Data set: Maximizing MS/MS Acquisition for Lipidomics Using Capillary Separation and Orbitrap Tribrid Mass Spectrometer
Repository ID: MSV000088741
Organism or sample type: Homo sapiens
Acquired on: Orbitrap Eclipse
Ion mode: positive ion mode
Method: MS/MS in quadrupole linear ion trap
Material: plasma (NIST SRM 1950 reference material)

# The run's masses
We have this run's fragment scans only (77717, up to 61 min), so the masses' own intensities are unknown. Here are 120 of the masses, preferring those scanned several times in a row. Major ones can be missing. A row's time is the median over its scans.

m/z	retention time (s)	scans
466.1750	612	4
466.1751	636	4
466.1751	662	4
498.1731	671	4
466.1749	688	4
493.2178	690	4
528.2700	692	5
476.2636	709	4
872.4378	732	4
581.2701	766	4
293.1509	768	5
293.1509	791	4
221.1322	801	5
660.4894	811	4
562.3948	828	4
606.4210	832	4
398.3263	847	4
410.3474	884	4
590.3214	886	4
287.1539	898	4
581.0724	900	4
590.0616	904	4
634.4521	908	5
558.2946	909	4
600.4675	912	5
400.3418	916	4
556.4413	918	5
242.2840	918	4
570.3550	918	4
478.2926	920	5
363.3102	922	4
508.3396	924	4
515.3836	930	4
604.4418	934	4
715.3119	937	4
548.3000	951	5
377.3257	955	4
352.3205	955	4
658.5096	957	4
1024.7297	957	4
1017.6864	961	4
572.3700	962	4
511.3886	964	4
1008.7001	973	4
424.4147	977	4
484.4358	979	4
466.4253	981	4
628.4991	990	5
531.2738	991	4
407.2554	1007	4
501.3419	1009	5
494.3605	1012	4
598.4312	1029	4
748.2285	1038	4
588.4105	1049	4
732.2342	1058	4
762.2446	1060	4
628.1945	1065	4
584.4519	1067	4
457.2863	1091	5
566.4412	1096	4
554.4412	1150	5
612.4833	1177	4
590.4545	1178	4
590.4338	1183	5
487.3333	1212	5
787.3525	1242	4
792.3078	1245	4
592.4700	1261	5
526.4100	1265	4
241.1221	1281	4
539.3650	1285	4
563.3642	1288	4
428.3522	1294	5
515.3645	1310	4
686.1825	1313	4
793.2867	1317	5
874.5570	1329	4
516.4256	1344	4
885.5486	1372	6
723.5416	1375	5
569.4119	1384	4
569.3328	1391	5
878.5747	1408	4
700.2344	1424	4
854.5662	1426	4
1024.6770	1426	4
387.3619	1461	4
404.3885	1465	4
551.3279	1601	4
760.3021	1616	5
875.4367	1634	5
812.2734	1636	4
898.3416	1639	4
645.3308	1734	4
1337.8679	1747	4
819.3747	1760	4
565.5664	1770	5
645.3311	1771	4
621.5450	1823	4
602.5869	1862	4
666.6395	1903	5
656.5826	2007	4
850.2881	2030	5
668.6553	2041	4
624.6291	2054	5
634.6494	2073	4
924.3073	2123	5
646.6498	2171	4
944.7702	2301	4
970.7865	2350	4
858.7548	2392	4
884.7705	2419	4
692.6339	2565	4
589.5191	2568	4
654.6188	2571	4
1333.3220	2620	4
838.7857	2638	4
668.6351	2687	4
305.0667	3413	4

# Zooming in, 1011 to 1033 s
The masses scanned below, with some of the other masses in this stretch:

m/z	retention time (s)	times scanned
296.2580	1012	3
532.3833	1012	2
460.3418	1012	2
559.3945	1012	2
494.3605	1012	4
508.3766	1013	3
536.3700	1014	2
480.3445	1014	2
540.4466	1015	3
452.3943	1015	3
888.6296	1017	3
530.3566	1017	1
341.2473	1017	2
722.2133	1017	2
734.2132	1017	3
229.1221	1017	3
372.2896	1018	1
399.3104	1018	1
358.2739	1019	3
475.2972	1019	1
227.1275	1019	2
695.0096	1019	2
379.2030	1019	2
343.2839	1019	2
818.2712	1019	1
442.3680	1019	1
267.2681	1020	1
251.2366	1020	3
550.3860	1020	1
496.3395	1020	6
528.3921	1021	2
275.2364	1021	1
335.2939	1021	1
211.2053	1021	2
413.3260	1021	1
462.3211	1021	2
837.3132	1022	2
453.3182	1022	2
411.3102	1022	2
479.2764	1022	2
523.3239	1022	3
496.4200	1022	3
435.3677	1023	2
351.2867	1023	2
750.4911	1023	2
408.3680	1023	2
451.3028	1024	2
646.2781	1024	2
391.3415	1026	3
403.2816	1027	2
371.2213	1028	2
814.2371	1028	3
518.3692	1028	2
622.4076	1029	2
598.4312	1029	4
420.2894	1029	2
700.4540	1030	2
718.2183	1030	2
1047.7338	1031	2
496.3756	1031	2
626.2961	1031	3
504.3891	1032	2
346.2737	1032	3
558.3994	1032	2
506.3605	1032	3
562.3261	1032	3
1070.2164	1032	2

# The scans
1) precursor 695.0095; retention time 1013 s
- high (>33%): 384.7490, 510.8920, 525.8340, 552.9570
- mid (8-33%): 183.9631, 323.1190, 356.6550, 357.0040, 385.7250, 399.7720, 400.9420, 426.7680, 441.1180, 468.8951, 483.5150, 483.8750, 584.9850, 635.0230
Likely inorganic or metal-containing ion. Estimated probability 0.65.

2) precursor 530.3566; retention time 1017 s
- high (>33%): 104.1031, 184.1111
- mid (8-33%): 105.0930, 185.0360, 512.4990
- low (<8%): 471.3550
Ion formula probably C26H54NNaO6P+. This ion alone may not settle the call. Estimated probability 0.63.
Peak assignments:
  184.1111 C13H14N+
  471.3550 C25H53NaO4P+ loss of CHNO2

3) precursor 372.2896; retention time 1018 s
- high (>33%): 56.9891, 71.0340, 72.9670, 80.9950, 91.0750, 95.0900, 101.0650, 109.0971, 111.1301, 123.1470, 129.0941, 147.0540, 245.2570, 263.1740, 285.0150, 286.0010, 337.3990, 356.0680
No annotation.

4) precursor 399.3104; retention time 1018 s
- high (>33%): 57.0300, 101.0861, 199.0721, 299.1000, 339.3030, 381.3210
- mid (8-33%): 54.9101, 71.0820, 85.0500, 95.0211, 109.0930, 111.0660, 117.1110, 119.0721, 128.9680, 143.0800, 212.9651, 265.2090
Not annotated.

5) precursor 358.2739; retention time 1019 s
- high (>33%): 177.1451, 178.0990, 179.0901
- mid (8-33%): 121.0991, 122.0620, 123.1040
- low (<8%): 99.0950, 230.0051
Ion formula C23H36NO2+; adduct and structure open. This scan alone may not settle the call. Much of the strong signal is not assigned to this ion.

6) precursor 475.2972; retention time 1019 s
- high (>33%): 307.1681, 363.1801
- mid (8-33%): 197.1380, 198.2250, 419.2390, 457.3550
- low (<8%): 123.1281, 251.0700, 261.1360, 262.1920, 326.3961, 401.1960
Ion formula C28H44O4P+; adduct and structure open. This scan alone may not settle the call. Much of the strong signal is not assigned to this ion.

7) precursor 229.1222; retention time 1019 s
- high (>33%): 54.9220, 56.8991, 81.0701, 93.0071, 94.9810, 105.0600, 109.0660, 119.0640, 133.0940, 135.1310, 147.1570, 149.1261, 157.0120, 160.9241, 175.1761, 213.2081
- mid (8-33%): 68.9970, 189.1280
Ion formula C15H17O2+; adduct and structure open. This scan alone may not settle the call. Much of the strong signal is not assigned to this ion.

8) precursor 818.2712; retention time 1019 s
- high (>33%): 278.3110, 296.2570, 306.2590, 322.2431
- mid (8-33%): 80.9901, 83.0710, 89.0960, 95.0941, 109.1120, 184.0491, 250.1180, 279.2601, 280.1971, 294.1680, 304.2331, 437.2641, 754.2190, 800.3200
Not annotated.

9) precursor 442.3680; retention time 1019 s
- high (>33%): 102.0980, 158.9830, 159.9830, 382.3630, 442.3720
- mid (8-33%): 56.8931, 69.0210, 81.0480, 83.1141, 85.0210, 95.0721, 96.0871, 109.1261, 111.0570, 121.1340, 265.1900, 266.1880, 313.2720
No annotation.

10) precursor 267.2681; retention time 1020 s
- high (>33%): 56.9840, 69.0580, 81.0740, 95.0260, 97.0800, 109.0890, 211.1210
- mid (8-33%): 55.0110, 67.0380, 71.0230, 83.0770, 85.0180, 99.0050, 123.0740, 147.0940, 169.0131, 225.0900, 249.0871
No annotation.

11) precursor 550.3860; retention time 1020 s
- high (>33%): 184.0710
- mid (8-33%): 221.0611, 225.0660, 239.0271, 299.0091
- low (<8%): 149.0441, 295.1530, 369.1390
Ion formula C28H57NO7P+; adduct and structure open.

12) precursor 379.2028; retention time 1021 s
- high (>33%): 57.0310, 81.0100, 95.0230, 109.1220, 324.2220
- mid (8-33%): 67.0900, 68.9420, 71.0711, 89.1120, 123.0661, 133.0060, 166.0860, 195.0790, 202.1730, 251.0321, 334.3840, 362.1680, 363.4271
No annotation.

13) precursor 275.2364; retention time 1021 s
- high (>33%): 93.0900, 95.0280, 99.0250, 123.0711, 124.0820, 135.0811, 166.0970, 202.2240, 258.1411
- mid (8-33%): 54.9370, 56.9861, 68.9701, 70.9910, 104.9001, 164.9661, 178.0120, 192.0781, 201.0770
Not annotated.

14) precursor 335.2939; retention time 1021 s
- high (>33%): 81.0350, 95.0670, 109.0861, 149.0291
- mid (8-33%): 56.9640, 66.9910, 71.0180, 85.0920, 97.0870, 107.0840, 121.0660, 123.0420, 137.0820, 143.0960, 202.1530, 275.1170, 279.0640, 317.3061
Unassigned.

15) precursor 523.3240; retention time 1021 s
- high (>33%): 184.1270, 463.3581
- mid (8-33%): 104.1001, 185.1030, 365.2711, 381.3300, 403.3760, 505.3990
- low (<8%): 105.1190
Ion formula C27H48NaO8+; adduct and structure open. This scan alone may not settle the call.

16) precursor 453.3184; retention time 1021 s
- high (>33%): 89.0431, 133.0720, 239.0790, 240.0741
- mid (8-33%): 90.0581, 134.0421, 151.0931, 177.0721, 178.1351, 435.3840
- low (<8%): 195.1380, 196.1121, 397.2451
Ion formula probably C24H46NaO6+. This scan alone may not settle the call.

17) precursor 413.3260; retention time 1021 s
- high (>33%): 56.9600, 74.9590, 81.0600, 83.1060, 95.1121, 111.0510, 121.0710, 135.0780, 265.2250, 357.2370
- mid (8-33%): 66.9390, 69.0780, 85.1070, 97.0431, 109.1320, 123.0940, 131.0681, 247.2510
Not annotated.

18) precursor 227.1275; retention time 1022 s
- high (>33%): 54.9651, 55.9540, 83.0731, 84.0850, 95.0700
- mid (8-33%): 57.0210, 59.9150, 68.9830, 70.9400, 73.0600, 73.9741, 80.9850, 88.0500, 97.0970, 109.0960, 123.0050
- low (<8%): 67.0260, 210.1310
Ion formula C12H19O4+; adduct and structure open. This scan alone may not settle the call. Much of the strong signal is not assigned to this ion.

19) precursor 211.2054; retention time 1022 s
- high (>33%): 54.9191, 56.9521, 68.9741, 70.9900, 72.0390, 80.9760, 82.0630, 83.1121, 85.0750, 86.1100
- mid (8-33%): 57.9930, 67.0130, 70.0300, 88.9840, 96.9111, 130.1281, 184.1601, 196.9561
Ion formula C14H27O+; adduct and structure open. This scan alone may not settle the call. Much of the strong signal is not assigned to this ion.

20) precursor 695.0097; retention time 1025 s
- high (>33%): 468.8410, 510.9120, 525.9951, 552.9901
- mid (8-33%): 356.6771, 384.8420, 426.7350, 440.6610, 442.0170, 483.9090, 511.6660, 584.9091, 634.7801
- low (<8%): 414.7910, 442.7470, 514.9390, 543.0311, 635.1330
Likely inorganic or metal-containing ion. Estimated probability 0.65.

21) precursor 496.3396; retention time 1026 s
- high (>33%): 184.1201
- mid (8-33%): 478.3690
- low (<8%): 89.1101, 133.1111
Ion formula probably C24H51NO7P+. This scan alone may not settle the call. Much of the strong signal is not assigned to this ion.

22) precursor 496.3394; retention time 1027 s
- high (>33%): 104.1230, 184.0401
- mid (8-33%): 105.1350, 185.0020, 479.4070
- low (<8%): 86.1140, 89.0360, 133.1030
Ion formula probably C24H51NO7P+. This scan alone may not settle the call.

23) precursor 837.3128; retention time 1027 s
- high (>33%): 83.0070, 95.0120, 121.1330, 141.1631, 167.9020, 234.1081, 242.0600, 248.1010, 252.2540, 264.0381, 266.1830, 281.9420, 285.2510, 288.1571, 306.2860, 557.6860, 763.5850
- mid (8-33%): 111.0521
Not annotated.

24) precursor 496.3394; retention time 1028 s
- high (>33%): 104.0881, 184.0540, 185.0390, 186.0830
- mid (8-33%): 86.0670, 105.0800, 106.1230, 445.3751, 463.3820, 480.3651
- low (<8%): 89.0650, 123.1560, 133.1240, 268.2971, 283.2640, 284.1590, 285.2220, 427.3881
Ion formula C24H51NO7P+; adduct and structure open. This scan alone may not settle the call. Much of the strong signal is not assigned to this ion.

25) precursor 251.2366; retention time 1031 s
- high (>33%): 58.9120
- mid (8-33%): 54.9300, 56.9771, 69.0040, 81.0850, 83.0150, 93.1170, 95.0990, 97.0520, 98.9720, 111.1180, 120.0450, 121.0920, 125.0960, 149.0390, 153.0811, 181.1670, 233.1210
Ion formula probably C17H31O+. This scan alone may not settle the call. Much of the strong signal is not assigned to this ion.

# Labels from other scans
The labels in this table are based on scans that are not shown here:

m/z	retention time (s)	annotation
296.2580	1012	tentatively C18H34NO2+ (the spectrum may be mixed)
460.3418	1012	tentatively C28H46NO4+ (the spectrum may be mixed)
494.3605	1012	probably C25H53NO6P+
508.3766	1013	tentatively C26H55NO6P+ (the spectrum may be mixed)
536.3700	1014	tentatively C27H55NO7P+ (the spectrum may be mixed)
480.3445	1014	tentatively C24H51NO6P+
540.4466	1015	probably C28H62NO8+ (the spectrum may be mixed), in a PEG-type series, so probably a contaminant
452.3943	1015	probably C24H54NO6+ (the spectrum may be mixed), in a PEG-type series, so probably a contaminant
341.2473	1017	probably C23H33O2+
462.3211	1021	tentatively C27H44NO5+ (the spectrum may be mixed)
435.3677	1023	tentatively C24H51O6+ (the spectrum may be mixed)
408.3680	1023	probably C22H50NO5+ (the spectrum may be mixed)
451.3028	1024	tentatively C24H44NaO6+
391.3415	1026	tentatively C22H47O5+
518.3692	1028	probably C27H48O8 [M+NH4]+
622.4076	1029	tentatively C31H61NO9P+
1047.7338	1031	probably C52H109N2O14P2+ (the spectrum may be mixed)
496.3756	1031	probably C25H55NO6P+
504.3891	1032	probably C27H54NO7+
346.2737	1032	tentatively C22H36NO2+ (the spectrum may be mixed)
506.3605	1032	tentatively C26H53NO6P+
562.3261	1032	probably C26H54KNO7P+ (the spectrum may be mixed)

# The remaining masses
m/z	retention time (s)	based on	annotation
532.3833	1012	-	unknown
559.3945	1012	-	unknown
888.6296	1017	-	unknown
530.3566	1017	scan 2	tentatively C26H54NNaO6P+
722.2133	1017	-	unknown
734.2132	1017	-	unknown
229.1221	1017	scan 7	probably C15H17O2+ (the spectrum may be mixed)
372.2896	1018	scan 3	unknown
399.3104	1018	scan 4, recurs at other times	unknown (perhaps background, or a peak's tail)
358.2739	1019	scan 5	probably C23H36NO2+ (the spectrum may be mixed)
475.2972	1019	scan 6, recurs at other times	probably C28H44O4P+ (the spectrum may be mixed) (perhaps background, or a peak's tail)
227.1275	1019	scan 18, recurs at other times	probably C12H19O4+ (the spectrum may be mixed) (perhaps background, or a peak's tail)
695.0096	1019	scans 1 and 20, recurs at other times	probably an inorganic or metal-containing ion (perhaps background, or a peak's tail)
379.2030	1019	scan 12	unknown
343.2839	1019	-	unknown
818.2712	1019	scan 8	unknown
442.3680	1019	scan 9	unknown
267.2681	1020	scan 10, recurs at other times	unknown (perhaps background, or a peak's tail)
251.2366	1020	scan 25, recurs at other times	tentatively C17H31O+ (the spectrum may be mixed) (perhaps background, or a peak's tail)
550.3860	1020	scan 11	probably C28H57NO7P+
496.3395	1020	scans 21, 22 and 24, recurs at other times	tentatively C24H51NO7P+ (the spectrum may be mixed) (perhaps background, or a peak's tail)
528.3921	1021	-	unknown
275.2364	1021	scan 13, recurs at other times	unknown (perhaps background, or a peak's tail)
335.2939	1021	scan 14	unknown
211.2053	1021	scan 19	probably C14H27O+ (the spectrum may be mixed)
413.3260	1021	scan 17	unknown
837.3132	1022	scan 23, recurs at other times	unknown (perhaps background, or a peak's tail)
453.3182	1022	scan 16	tentatively C24H46NaO6+
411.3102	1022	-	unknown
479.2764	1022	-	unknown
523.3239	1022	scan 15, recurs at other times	probably C27H48NaO8+ (perhaps background, or a peak's tail)
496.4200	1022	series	probably a PEG-type polymer or detergent, in a series with steps of C2H4O
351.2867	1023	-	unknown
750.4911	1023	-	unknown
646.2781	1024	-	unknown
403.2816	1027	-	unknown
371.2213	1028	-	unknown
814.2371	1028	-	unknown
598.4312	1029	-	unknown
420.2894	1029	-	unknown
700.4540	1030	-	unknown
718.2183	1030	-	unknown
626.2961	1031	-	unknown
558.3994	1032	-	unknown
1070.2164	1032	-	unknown